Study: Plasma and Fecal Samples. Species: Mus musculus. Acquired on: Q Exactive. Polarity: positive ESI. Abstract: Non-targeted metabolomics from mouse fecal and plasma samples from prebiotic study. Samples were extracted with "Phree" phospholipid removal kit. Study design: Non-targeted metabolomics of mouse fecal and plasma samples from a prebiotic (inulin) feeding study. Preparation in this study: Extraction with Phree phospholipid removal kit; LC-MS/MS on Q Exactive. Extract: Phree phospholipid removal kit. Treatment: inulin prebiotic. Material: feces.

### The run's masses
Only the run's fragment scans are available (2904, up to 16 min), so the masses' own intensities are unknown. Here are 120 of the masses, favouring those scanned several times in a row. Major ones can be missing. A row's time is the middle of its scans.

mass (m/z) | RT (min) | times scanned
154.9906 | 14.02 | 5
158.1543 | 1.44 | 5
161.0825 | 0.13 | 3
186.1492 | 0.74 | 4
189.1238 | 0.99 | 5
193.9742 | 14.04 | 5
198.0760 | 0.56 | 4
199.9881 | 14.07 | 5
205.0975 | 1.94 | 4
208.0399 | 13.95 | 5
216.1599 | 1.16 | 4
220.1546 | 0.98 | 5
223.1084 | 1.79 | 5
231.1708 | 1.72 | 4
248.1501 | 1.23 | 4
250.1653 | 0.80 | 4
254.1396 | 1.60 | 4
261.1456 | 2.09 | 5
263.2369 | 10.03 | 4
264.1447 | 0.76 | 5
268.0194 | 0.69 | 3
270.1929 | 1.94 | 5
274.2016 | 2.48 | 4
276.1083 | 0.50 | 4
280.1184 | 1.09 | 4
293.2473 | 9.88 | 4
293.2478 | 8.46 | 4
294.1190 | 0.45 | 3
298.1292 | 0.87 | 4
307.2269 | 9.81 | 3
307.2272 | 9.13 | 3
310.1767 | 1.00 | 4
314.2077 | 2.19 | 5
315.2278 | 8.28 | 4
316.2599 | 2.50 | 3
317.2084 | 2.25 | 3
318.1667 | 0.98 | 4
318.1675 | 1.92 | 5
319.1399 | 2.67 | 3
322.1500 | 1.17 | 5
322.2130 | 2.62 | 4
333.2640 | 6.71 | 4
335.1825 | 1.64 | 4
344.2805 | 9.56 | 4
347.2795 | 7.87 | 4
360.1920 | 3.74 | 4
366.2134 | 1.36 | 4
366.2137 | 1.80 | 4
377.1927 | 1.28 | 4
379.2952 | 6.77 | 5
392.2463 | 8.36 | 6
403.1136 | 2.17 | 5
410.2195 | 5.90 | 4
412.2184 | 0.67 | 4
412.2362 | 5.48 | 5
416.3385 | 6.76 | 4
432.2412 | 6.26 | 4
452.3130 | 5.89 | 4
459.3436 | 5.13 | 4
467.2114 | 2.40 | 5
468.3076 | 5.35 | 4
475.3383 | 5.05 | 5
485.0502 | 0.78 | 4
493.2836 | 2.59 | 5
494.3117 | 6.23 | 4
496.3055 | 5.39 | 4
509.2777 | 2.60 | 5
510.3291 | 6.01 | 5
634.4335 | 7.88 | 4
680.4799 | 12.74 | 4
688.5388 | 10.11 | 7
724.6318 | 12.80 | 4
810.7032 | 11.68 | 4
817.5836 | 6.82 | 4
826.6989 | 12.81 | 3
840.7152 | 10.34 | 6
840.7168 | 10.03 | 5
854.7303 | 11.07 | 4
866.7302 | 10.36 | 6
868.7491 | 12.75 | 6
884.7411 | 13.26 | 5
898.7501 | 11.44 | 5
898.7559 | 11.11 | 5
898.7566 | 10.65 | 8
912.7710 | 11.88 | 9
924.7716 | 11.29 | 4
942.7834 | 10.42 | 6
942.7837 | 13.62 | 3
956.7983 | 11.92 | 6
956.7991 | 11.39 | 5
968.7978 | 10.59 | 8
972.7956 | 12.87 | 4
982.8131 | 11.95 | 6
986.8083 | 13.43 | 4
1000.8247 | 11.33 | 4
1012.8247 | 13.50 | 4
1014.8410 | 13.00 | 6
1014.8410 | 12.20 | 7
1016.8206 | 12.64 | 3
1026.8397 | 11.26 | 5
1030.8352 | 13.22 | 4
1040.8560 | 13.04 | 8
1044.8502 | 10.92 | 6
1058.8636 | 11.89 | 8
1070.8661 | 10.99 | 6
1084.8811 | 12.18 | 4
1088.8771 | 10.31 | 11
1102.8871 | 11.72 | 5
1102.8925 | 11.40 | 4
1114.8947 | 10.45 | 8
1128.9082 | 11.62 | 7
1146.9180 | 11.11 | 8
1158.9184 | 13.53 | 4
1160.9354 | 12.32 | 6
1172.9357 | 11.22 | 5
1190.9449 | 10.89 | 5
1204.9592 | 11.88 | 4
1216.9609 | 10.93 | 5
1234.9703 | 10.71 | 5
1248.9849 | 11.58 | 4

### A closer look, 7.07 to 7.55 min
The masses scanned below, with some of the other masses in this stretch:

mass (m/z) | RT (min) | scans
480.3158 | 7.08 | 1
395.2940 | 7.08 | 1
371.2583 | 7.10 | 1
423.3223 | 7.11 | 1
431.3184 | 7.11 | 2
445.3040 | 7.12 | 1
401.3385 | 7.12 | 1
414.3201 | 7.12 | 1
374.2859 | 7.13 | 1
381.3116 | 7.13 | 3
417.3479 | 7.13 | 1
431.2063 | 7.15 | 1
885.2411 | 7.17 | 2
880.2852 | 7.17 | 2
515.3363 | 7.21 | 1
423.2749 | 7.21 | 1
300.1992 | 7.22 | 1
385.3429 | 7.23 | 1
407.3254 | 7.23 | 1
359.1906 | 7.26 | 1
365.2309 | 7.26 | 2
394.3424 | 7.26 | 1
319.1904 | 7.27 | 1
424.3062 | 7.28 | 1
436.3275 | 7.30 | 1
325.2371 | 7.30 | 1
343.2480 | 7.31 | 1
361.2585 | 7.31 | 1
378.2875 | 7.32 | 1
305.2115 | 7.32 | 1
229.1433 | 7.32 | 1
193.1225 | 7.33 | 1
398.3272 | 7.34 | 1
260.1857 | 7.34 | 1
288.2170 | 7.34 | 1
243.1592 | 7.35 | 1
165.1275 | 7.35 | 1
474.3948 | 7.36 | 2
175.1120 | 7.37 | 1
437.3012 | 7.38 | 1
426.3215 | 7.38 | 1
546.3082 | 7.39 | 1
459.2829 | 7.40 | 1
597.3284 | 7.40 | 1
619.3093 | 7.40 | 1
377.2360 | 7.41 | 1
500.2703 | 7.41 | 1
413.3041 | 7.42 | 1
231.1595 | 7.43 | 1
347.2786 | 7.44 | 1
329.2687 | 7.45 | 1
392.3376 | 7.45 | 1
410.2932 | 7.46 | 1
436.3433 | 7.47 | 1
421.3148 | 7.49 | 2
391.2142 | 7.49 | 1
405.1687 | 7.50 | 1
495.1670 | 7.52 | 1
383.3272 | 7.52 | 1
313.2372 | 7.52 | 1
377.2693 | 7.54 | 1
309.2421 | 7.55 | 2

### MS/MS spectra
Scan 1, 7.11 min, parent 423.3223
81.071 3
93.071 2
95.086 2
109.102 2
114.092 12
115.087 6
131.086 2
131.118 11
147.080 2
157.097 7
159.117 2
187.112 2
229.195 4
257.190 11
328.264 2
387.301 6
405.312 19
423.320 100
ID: Likely formula C24H42N2O4 ([M+H]+, ion C24H43N2O4+).
Annotated peaks:
- 81.071 C6H9+
- 93.071 C7H9+
- 95.086 C7H11+
- 109.102 C8H13+
- 114.092 C6H12NO+
- 115.087 C5H11N2O+
- 131.086 C10H11+
- 131.118 C6H15N2O+
- 147.080 C10H11O+
- 157.097 C7H13N2O2+
- 159.117 C12H15+
- 187.112 C13H15O+
- 229.195 C17H25+ (loss of C7H18N2O4)
- 328.264 C22H34NO+
- 387.301 C24H39N2O2+ (loss of 2 H2O)
- 405.312 C24H41N2O3+ (loss of H2O)
- 423.320 precursor

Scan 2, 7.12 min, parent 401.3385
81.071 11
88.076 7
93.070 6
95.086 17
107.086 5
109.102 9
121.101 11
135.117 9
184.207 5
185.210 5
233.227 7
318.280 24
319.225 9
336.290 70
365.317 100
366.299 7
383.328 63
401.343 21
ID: Composition C22H45N2O4+; not identified further.
Annotated peaks:
- 81.071 C6H9+
- 88.076 C4H10NO+
- 93.070 C7H9+
- 95.086 C7H11+
- 107.086 C8H11+
- 109.102 C8H13+
- 121.101 C9H13+
- 135.117 C10H15+
- 184.207 C12H26N+
- 318.280 C21H36NO+
- 336.290 C21H38NO2+
- 365.317 C22H41N2O2+ (loss of 2 H2O)
- 366.299 C22H40NO3+ (loss of H2O + NH3)
- 383.328 C22H43N2O3+ (loss of H2O)
- 401.343 precursor

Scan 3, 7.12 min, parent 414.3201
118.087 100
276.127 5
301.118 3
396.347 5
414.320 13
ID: By mass alone: 118.087 C5H12NO2+. Ranked ion formulas (unconfirmed): C23H44NO5+, score 0.29. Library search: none.

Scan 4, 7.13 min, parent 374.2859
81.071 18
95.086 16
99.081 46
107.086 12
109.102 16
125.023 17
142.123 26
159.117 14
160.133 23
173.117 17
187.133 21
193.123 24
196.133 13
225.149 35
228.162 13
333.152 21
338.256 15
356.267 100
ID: By mass alone: 159.117 C12H15+, 109.102 C8H13+, 107.086 C8H11+, 99.081 C6H11O+, 95.086 C7H11+, 81.071 C6H9+. No formula scored well. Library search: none.

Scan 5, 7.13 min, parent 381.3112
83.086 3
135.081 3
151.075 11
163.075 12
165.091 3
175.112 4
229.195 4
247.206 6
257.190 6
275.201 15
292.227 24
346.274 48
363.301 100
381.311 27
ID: Composition C22H41N2O3+; not identified further.
Annotated peaks:
- 151.075 C9H11O2+
- 163.075 C10H11O2+
- 175.112 C12H15O+
- 247.206 C17H27O+ (loss of C5H14N2O2)
- 292.227 C18H30NO2+ (loss of C4H11NO)
- 346.274 C22H36NO2+ (loss of H2O + NH3)
- 363.301 C22H39N2O2+ (loss of H2O)
- 381.311 precursor

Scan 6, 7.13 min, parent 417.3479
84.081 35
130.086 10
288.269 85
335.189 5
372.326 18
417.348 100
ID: C26H45N2O2+ fits the precursor's mass; [M+H]+ of C26H44N2O2. Structure not assigned.
Annotated peaks:
- 84.081 C5H10N+
- 130.086 C6H12NO2+
- 288.269 C20H34N+ (loss of C6H11NO2)
- 372.326 C25H42NO+ (loss of CH3NO)
- 417.348 precursor

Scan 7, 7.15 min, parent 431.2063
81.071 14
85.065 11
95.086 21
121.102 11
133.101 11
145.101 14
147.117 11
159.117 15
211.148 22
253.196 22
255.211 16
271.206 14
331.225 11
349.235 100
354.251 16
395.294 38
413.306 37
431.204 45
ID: Tentative composition C24H31O7+.
Annotated peaks:
- 81.071 C6H9+
- 85.065 C5H9O+
- 95.086 C7H11+
- 121.102 C9H13+
- 133.101 C10H13+
- 145.101 C11H13+
- 147.117 C11H15+
- 159.117 C12H15+
- 211.148 C16H19+
- 253.196 C19H25+ (loss of C5H6O7)
- 255.211 C19H27+ (loss of C5H4O7)
- 271.206 C19H27O+ (loss of C5H4O6)
- 431.204 precursor

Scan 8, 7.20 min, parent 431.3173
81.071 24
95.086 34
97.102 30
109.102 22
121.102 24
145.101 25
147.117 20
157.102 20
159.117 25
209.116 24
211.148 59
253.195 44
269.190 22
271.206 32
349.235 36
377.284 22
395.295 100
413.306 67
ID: Tentative composition C27H43O4+. This ion alone may not settle the call.
Annotated peaks:
- 81.071 C6H9+
- 95.086 C7H11+
- 97.102 C7H13+
- 109.102 C8H13+
- 121.102 C9H13+
- 145.101 C11H13+
- 147.117 C11H15+
- 157.102 C12H13+
- 159.117 C12H15+
- 211.148 C16H19+
- 253.195 C19H25+ (loss of C8H18O4)
- 269.190 C19H25O+ (loss of C8H18O3)
- 271.206 C19H27O+ (loss of C8H16O3)
- 377.284 C27H37O+ (loss of 3 H2O)
- 395.295 C27H39O2+ (loss of 2 H2O)
- 413.306 C27H41O3+ (loss of H2O)

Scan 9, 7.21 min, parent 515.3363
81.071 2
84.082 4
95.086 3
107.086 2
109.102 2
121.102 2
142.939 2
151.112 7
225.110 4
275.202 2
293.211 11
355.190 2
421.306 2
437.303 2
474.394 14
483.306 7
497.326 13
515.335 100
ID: Losses from the precursor: H2O to 497.326. By mass alone: 121.102 C9H13+, 109.102 C8H13+, 107.086 C8H11+, 95.086 C7H11+, 84.082 C5H10N+, 81.071 C6H9+. Often a marker: 84.082 (lysine or pipecolate immonium); isomers are possible. No formula scored well. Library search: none.

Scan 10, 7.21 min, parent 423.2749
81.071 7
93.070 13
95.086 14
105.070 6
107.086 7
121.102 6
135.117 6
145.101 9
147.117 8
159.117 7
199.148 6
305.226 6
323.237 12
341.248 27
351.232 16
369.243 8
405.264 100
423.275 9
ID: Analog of 12-Ketolithocholic acid (CC(CCC(=O)O)C1CCC2C3CCC4CC(O)CCC4(C)C3CC(=O)C12C); mass difference +31.9898, +O2. Likely C24H38O6, observed as [M+H]+. The scaffold is a hypothesis.
Annotated peaks:
- 81.071 C6H9+
- 93.070 C7H9+
- 95.086 C7H11+
- 105.070 C8H9+
- 107.086 C8H11+
- 121.102 C9H13+
- 135.117 C10H15+
- 145.101 C11H13+
- 147.117 C11H15+
- 159.117 C12H15+
- 199.148 C15H19+
- 341.248 C23H33O2+
- 351.232 C24H31O2+
- 369.243 C24H33O3+ (loss of 3 H2O)
- 405.264 C24H37O5+ (loss of H2O)
- 423.275 precursor

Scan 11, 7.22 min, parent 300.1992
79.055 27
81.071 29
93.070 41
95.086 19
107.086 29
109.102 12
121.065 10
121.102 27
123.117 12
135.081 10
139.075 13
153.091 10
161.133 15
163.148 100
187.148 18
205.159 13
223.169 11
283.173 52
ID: Composition C16H30NO2S+; not identified further.
Annotated peaks:
- 79.055 C6H7+
- 81.071 C6H9+
- 93.070 C7H9+
- 95.086 C7H11+
- 107.086 C8H11+ (loss of C8H19NO2S)
- 109.102 C8H13+ (loss of C8H17NO2S)
- 121.065 C8H9O+
- 121.102 C9H13+ (loss of C7H17NO2S)
- 123.117 C9H15+ (loss of C7H15NO2S)
- 135.081 C9H11O+
- 139.075 C8H11O2+ (loss of C8H19NS)
- 153.091 C9H13O2+ (loss of C7H17NS)
- 161.133 C12H17+
- 163.148 C12H19+ (loss of C4H11NO2S)
- 187.148 C14H19+
- 205.159 C14H21O+
- 223.169 C14H23O2+ (loss of C2H7NS)
- 283.173 C16H27O2S+ (loss of NH3)

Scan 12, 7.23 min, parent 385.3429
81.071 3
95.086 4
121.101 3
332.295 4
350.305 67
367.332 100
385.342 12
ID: Likely formula C22H44N2O3 ([M+H]+, ion C22H45N2O3+).
Annotated peaks:
- 95.086 C7H11+
- 350.305 C22H40NO2+ (loss of H2O + NH3)
- 367.332 C22H43N2O2+ (loss of H2O)
- 385.342 precursor

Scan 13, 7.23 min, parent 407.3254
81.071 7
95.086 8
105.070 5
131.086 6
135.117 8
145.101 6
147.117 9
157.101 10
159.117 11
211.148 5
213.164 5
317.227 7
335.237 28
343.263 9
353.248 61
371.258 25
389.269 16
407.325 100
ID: Comes out with scan 12, and the two masses fit one molecule, C22H44N2O3, as [M+H]+ there and [M+Na]+ here. Going by this scan only: By mass alone: 159.117 C12H15+, 157.101 C12H13+, 147.117 C11H15+, 145.101 C11H13+, 135.117 C10H15+, 131.086 C10H11+, 105.070 C8H9+, 95.086 C7H11+, 81.071 C6H9+. No formula scored well. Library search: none.

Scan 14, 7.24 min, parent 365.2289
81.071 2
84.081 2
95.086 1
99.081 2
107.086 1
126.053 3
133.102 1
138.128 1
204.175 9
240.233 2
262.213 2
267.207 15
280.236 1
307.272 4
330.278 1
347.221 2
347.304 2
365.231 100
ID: Ranked ion formulas (unconfirmed): C16H33N2O7+, score 0.52. If right, neutral C16H32N2O7, [M+H]+. Assuming C16H33N2O7+: assigned product ions: 267.207 C15H27N2O2+, 240.233 C15H30NO+, 204.175 C14H22N+, 138.128 C9H16N+, 133.102 C10H13+, 107.086 C8H11+, 99.081 C6H11O+, 95.086 C7H11+, 84.081 C5H10N+, 81.071 C6H9+. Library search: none.

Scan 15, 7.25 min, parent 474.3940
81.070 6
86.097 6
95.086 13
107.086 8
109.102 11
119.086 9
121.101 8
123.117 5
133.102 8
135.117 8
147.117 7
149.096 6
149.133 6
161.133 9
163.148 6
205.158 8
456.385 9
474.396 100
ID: Composition C30H52NO3+; not identified further.
Annotated peaks:
- 81.070 C6H9+
- 95.086 C7H11+
- 107.086 C8H11+
- 109.102 C8H13+
- 119.086 C9H11+
- 121.101 C9H13+
- 123.117 C9H15+
- 133.102 C10H13+
- 135.117 C10H15+
- 147.117 C11H15+
- 149.096 C10H13O+
- 149.133 C11H17+
- 161.133 C12H17+
- 163.148 C12H19+
- 205.158 C14H21O+
- 456.385 C30H50NO2+ (loss of H2O)
- 474.396 precursor

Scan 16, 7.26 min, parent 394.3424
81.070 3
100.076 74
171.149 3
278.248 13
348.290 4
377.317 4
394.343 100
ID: Likely formula C23H43N3O2 ([M+H]+, ion C23H44N3O2+).
Structure candidates for C23H43N3O2 [M+H]+, most likely first:
- CCCCCC=CCC=CCCCC(=O)NCCCCNCCCNC(C)=O (in silico), p=0.15
- other, p=0.85
Annotated peaks:
- 100.076 C5H10NO+
- 171.149 C9H19N2O+
- 278.248 C18H32NO+ (loss of C5H12N2O)
- 348.290 C22H38NO2+ (loss of CH6N2)
- 377.317 C23H41N2O2+ (loss of NH3)
- 394.343 precursor

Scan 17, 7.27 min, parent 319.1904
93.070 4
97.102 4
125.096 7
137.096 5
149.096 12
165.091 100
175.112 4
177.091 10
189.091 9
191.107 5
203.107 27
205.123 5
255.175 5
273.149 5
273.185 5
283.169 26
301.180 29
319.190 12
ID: Composition C19H27O4+; not identified further.
Annotated peaks:
- 93.070 C7H9+
- 125.096 C8H13O+ (loss of C11H14O3)
- 137.096 C9H13O+ (loss of C10H14O3)
- 149.096 C10H13O+ (loss of C9H14O3)
- 165.091 C10H13O2+ (loss of C9H14O2)
- 177.091 C11H13O2+ (loss of C8H14O2)
- 189.091 C12H13O2+ (loss of C7H14O2)
- 191.107 C12H15O2+ (loss of C7H12O2)
- 203.107 C13H15O2+ (loss of C6H12O2)
- 205.123 C13H17O2+ (loss of C6H10O2)
- 255.175 C18H23O+ (loss of CH2O2 + H2O)
- 273.149 C17H21O3+ (loss of C2H6O)
- 273.185 C18H25O2+ (loss of CH2O2)
- 283.169 C19H23O2+ (loss of 2 H2O)
- 301.180 C19H25O3+ (loss of H2O)
- 319.190 precursor

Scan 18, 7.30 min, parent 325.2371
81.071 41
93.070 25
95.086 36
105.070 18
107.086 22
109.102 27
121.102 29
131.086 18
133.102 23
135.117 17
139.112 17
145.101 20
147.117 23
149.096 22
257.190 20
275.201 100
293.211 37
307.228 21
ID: Composition C19H33O4+; not identified further.
Annotated peaks:
- 81.071 C6H9+
- 93.070 C7H9+
- 95.086 C7H11+
- 105.070 C8H9+
- 107.086 C8H11+
- 109.102 C8H13+
- 121.102 C9H13+
- 131.086 C10H11+
- 133.102 C10H13+ (loss of C9H20O4)
- 135.117 C10H15+ (loss of C9H18O4)
- 139.112 C9H15O+ (loss of C10H18O3)
- 145.101 C11H13+
- 147.117 C11H15+ (loss of C8H18O4)
- 149.096 C10H13O+ (loss of C9H20O3)
- 257.190 C18H25O+
- 275.201 C18H27O2+
- 293.211 C18H29O3+ (loss of CH4O)
- 307.228 C19H31O3+ (loss of H2O)

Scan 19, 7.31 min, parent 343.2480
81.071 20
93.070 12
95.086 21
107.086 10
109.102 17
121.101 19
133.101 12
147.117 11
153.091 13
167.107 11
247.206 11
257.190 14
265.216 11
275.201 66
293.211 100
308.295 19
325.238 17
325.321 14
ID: Likely formula C19H34O5 ([M+H]+, ion C19H35O5+).
Structure candidates for C19H34O5 [M+H]+, most likely first:
- 13-Hydroxy-9-methoxy-10-oxo-11-octadecenoic acid, CCCCCC(O)C=CC(=O)C(CCCCCCCC(=O)O)OC, p=0.09
- other, p=0.91
Annotated peaks:
- 81.071 C6H9+
- 93.070 C7H9+
- 95.086 C7H11+
- 107.086 C8H11+
- 109.102 C8H13+
- 121.101 C9H13+
- 133.101 C10H13+
- 147.117 C11H15+
- 153.091 C9H13O2+ (loss of C10H22O3)
- 167.107 C10H15O2+ (loss of C9H20O3)
- 247.206 C17H27O+
- 257.190 C18H25O+
- 265.216 C17H29O2+ (loss of C2H6O3)
- 275.201 C18H27O2+
- 293.211 C18H29O3+
- 325.238 C19H33O4+ (loss of H2O)

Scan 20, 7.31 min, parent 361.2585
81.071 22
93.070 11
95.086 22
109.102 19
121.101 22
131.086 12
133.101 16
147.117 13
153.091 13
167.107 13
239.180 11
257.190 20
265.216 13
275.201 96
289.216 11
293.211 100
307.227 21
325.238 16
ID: Likely formula C19H36O6 ([M+H]+, ion C19H37O6+).
Annotated peaks:
- 81.071 C6H9+
- 93.070 C7H9+
- 95.086 C7H11+
- 109.102 C8H13+
- 121.101 C9H13+
- 131.086 C10H11+
- 133.101 C10H13+
- 147.117 C11H15+
- 153.091 C9H13O2+
- 167.107 C10H15O2+
- 257.190 C18H25O+
- 265.216 C17H29O2+
- 275.201 C18H27O2+
- 289.216 C19H29O2+
- 293.211 C18H29O3+
- 307.227 C19H31O3+ (loss of 3 H2O)
- 325.238 C19H33O4+ (loss of 2 H2O)

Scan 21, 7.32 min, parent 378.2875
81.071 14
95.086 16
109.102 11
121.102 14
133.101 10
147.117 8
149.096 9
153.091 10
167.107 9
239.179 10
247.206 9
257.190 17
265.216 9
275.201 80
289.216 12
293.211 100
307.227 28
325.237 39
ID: Likely formula C19H36O6 ([M+NH4]+, ion C19H40NO6+).
Annotated peaks:
- 81.071 C6H9+
- 95.086 C7H11+
- 109.102 C8H13+
- 121.102 C9H13+
- 133.101 C10H13+
- 147.117 C11H15+
- 149.096 C10H13O+
- 153.091 C9H13O2+
- 167.107 C10H15O2+
- 247.206 C17H27O+
- 265.216 C17H29O2+
- 275.201 C18H27O2+
- 289.216 C19H29O2+
- 293.211 C18H29O3+
- 307.227 C19H31O3+
- 325.237 C19H33O4+ (loss of 2 H2O + NH3)

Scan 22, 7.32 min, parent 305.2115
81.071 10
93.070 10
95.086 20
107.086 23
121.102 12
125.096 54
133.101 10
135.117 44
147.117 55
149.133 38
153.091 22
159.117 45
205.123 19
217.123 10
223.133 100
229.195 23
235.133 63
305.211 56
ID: Composition C19H29O3+; not identified further.
Annotated peaks:
- 81.071 C6H9+
- 93.070 C7H9+
- 95.086 C7H11+
- 107.086 C8H11+ (loss of C11H18O3)
- 121.102 C9H13+ (loss of C10H16O3)
- 125.096 C8H13O+ (loss of C11H16O2)
- 133.101 C10H13+ (loss of C9H16O3)
- 135.117 C10H15+ (loss of C9H14O3)
- 147.117 C11H15+ (loss of C8H14O3)
- 149.133 C11H17+ (loss of C8H12O3)
- 153.091 C9H13O2+ (loss of C10H16O)
- 159.117 C12H15+ (loss of C7H14O3)
- 205.123 C13H17O2+ (loss of C6H12O)
- 217.123 C14H17O2+ (loss of C5H12O)
- 223.133 C13H19O3+ (loss of C6H10)
- 229.195 C17H25+ (loss of C2H4O3)
- 235.133 C14H19O3+ (loss of C5H10)
- 305.211 precursor

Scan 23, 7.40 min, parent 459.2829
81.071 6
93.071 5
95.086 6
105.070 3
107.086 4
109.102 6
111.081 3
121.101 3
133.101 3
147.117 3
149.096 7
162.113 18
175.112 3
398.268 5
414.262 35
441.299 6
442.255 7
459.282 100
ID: Likely formula C24H40N2O5 ([M+Na]+, ion C24H40N2NaO5+).
Annotated peaks:
- 81.071 C6H9+
- 93.071 C7H9+
- 95.086 C7H11+
- 105.070 C8H9+
- 107.086 C8H11+
- 109.102 C8H13+
- 111.081 C7H11O+
- 121.101 C9H13+
- 133.101 C10H13+
- 147.117 C11H15+
- 149.096 C10H13O+
- 162.113 C7H16NO3+
- 175.112 C12H15O+
- 398.268 C23H37NNaO3+ (loss of CH3NO2)
- 414.262 C23H37NNaO4+ (loss of CH3NO)
- 459.282 precursor

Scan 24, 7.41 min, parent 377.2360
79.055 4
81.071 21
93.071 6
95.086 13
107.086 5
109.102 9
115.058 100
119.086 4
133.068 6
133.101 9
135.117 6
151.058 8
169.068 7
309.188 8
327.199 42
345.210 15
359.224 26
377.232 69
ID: Losses from the precursor: CH4O to 345.210. By mass alone: 135.117 C10H15+, 133.101 C10H13+, 109.102 C8H13+, 107.086 C8H11+, 95.086 C7H11+, 93.071 C7H9+, 81.071 C6H9+. Ranked ion formulas (unconfirmed): C19H37O5S+, score 0.49. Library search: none.

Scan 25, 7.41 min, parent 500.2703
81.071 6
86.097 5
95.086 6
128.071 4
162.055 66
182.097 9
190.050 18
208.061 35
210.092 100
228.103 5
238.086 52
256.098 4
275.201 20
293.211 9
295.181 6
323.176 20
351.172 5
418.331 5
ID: Tentative composition C21H42NO12+. The call may need more than this one scan.
Annotated peaks:
- 81.071 C6H9+
- 95.086 C7H11+
- 162.055 C9H8NO2+
- 182.097 C13H12N+
- 190.050 C10H8NO3+
- 208.061 C10H10NO4+
- 210.092 C14H12NO+
- 228.103 C14H14NO2+
- 238.086 C15H12NO2+
- 256.098 C15H14NO3+
- 275.201 C18H27O2+
- 293.211 C18H29O3+

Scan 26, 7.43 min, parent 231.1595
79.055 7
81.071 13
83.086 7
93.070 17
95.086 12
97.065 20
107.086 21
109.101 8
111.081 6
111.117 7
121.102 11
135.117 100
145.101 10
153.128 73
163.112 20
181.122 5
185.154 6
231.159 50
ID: Tentatively 11-methoxy-11-oxoundecanoic acid, COC(=O)CCCCCCCCCC(=O)O or a related isomer (C12H22O4, [M+H]+).
Structure candidates for C12H22O4 [M+H]+, most likely first:
- 11-methoxy-11-oxoundecanoic acid, COC(=O)CCCCCCCCCC(=O)O, p=0.17
- Dodecanedioic acid, O=C(O)CCCCCCCCCCC(=O)O, p=0.13
- other, p=0.70
Annotated peaks:
- 79.055 C6H7+
- 81.071 C6H9+ (loss of C6H14O4)
- 83.086 C6H11+ (loss of C6H12O4)
- 93.070 C7H9+
- 95.086 C7H11+ (loss of C5H12O4)
- 97.065 C6H9O+ (loss of C6H14O3)
- 107.086 C8H11+
- 109.101 C8H13+ (loss of C4H10O4)
- 111.081 C7H11O+ (loss of C5H12O3)
- 111.117 C8H15+ (loss of C4H8O4)
- 121.102 C9H13+
- 135.117 C10H15+
- 145.101 C11H13+
- 153.128 C10H17O+ (loss of C2H6O3)
- 163.112 C11H15O+
- 181.122 C11H17O2+
- 185.154 C11H21O2+ (loss of CH2O2)
- 231.159 precursor

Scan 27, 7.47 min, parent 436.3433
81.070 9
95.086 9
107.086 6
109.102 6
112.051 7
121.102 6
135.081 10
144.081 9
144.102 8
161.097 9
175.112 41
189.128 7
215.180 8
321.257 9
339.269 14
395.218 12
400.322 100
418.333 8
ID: Tentative composition C26H46NO4+. A better scan would help confirm this.
Structure candidates for C26H45NO4 [M+H]+, most likely first:
- CC(CCC(=O)OCCN)C1CCC2C3CCC4CC(O)CCC4(C)C3CC(O)C12C (in silico), p=0.13
- other, p=0.87
Annotated peaks:
- 81.070 C6H9+
- 95.086 C7H11+
- 107.086 C8H11+
- 109.102 C8H13+
- 121.102 C9H13+
- 135.081 C9H11O+
- 144.081 C10H10N+
- 144.102 C7H14NO2+
- 161.097 C11H13O+
- 175.112 C12H15O+
- 189.128 C13H17O+
- 215.180 C16H23+
- 321.257 C24H33+
- 339.269 C24H35O+
- 400.322 C26H42NO2+ (loss of 2 H2O)
- 418.333 C26H44NO3+ (loss of H2O)

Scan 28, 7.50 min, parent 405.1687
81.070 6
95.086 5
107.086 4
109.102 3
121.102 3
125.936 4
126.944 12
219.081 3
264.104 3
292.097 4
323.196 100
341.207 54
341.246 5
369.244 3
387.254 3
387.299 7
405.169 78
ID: By mass alone: 81.070 C6H9+. Ranked ion formulas (unconfirmed): C17H29N2O7S+, score 0.12. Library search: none.

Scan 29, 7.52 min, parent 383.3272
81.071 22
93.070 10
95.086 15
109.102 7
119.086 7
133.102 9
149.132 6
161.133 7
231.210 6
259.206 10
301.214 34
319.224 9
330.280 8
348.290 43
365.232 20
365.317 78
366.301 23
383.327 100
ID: Likely formula C22H42N2O3 ([M+H]+, ion C22H43N2O3+).
Annotated peaks:
- 81.071 C6H9+
- 93.070 C7H9+
- 95.086 C7H11+
- 109.102 C8H13+
- 119.086 C9H11+
- 133.102 C10H13+
- 149.132 C11H17+
- 161.133 C12H17+
- 330.280 C22H36NO+ (loss of 2 H2O + NH3)
- 348.290 C22H38NO2+ (loss of H2O + NH3)
- 365.317 C22H41N2O2+ (loss of H2O)
- 366.301 C22H40NO3+ (loss of NH3)
- 383.327 precursor

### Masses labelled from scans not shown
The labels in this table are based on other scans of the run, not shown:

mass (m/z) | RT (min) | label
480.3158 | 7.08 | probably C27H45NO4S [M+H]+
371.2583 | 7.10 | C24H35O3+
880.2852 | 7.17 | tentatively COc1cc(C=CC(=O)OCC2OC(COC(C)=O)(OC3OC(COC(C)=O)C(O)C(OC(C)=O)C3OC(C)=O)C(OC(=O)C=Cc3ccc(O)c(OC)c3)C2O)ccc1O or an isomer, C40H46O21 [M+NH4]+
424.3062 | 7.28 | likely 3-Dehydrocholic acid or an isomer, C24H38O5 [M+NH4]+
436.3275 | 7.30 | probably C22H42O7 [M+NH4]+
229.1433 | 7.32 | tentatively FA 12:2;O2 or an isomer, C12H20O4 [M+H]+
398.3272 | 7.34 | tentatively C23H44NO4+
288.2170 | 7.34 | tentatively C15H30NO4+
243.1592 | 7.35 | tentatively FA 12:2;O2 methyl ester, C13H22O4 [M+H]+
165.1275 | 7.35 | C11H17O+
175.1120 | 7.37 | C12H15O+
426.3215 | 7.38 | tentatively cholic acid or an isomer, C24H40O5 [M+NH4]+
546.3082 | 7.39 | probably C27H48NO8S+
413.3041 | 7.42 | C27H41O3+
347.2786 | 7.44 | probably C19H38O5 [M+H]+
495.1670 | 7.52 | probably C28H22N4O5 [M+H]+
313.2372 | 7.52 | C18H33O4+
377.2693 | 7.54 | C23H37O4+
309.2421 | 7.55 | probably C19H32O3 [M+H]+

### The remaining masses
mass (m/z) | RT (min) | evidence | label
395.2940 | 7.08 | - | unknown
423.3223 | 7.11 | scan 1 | probably C24H42N2O4 [M+H]+
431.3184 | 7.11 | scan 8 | tentatively C27H43O4+
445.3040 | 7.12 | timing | probably [M+Na]+ of the molecule that gives 423.3223 (C24H42N2O4)
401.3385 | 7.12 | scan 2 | C22H45N2O4+
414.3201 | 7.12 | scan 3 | unknown
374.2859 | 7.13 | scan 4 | unknown
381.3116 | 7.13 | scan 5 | C22H41N2O3+
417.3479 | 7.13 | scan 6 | probably C26H44N2O2 [M+H]+
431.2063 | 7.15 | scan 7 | tentatively C24H31O7+
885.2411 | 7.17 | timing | probably [M+Na]+ of the molecule that gives 880.2852 (C40H46O21)
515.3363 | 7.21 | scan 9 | unknown
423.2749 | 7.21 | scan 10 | probably C24H38O6 [M+H]+
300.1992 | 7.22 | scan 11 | C16H30NO2S+
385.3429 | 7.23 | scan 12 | probably C22H44N2O3 [M+H]+
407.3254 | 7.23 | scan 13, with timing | probably [M+Na]+ of the molecule that gives 385.3429 (C22H44N2O3)
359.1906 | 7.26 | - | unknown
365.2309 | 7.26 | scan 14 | unknown
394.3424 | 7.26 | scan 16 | probably C23H43N3O2 [M+H]+
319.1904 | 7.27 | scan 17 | C19H27O4+
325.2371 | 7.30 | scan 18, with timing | probably [M+H-2H2O]+ of the molecule that gives 361.2585 (C19H36O6)
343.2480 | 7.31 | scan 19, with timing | probably [M+H-H2O]+ of the molecule that gives 361.2585 (C19H36O6)
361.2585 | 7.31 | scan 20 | probably C19H36O6 [M+H]+
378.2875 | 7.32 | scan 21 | probably C19H36O6 [M+NH4]+
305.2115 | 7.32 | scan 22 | C19H29O3+
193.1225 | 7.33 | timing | probably [M+H-2H2O]+ of the molecule that gives 229.1433 (tentatively FA 12:2;O2 or an isomer)
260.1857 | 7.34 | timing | probably [M+NH4]+ of the molecule that gives 243.1592 (tentatively FA 12:2;O2 methyl ester)
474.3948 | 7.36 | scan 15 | C30H52NO3+
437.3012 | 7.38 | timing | probably [M+H]+ of the molecule that gives 459.2829 (C24H40N2O5)
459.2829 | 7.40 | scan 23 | probably C24H40N2O5 [M+Na]+
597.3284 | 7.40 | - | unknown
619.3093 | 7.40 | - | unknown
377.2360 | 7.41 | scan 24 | unknown
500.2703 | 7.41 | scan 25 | tentatively C21H42NO12+
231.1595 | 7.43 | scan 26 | tentatively 11-methoxy-11-oxoundecanoic acid or an isomer, C12H22O4 [M+H]+
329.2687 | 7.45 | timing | probably [M+H-H2O]+ of the molecule that gives 347.2786 (C19H38O5)
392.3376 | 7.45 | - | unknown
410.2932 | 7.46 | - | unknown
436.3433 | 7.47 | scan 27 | tentatively C26H46NO4+
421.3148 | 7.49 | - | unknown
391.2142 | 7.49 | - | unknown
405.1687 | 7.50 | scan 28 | unknown
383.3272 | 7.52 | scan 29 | probably C22H42N2O3 [M+H]+

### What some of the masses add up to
- At 7.11 min, 2 masses probably come from one molecule, C24H42N2O4: 423.3223 [M+H]+ and 445.3040 [M+Na]+.
- At 7.17 min, 2 masses probably come from one molecule, tentatively COc1cc(C=CC(=O)OCC2OC(COC(C)=O)(OC3OC(COC(C)=O)C(O)C(OC(C)=O)C3OC(C)=O)C(OC(=O)C=Cc3ccc(O)c(OC)c3)C2O)ccc1O or an isomer (C40H46O21): 880.2852 [M+NH4]+ and 885.2411 [M+Na]+.
- At 7.23 min, 2 masses probably come from one molecule, C22H44N2O3: 385.3429 [M+H]+ and 407.3254 [M+Na]+.
- At 7.31 min, 3 masses probably come from one molecule, C19H36O6: 361.2585 [M+H]+, 343.2480 [M+H-H2O]+ and 325.2371 [M+H-2H2O]+.
- At 7.32 min, 2 masses probably come from one molecule, tentatively FA 12:2;O2 or an isomer (C12H20O4): 229.1433 [M+H]+ and 193.1225 [M+H-2H2O]+.
- At 7.35 min, 2 masses probably come from one molecule, tentatively FA 12:2;O2 methyl ester (C13H22O4): 243.1592 [M+H]+ and 260.1857 [M+NH4]+.
- At 7.40 min, 2 masses probably come from one molecule, C24H40N2O5: 459.2829 [M+Na]+ and 437.3012 [M+H]+.
- At 7.44 min, 2 masses probably come from one molecule, C19H38O5: 347.2786 [M+H]+ and 329.2687 [M+H-H2O]+.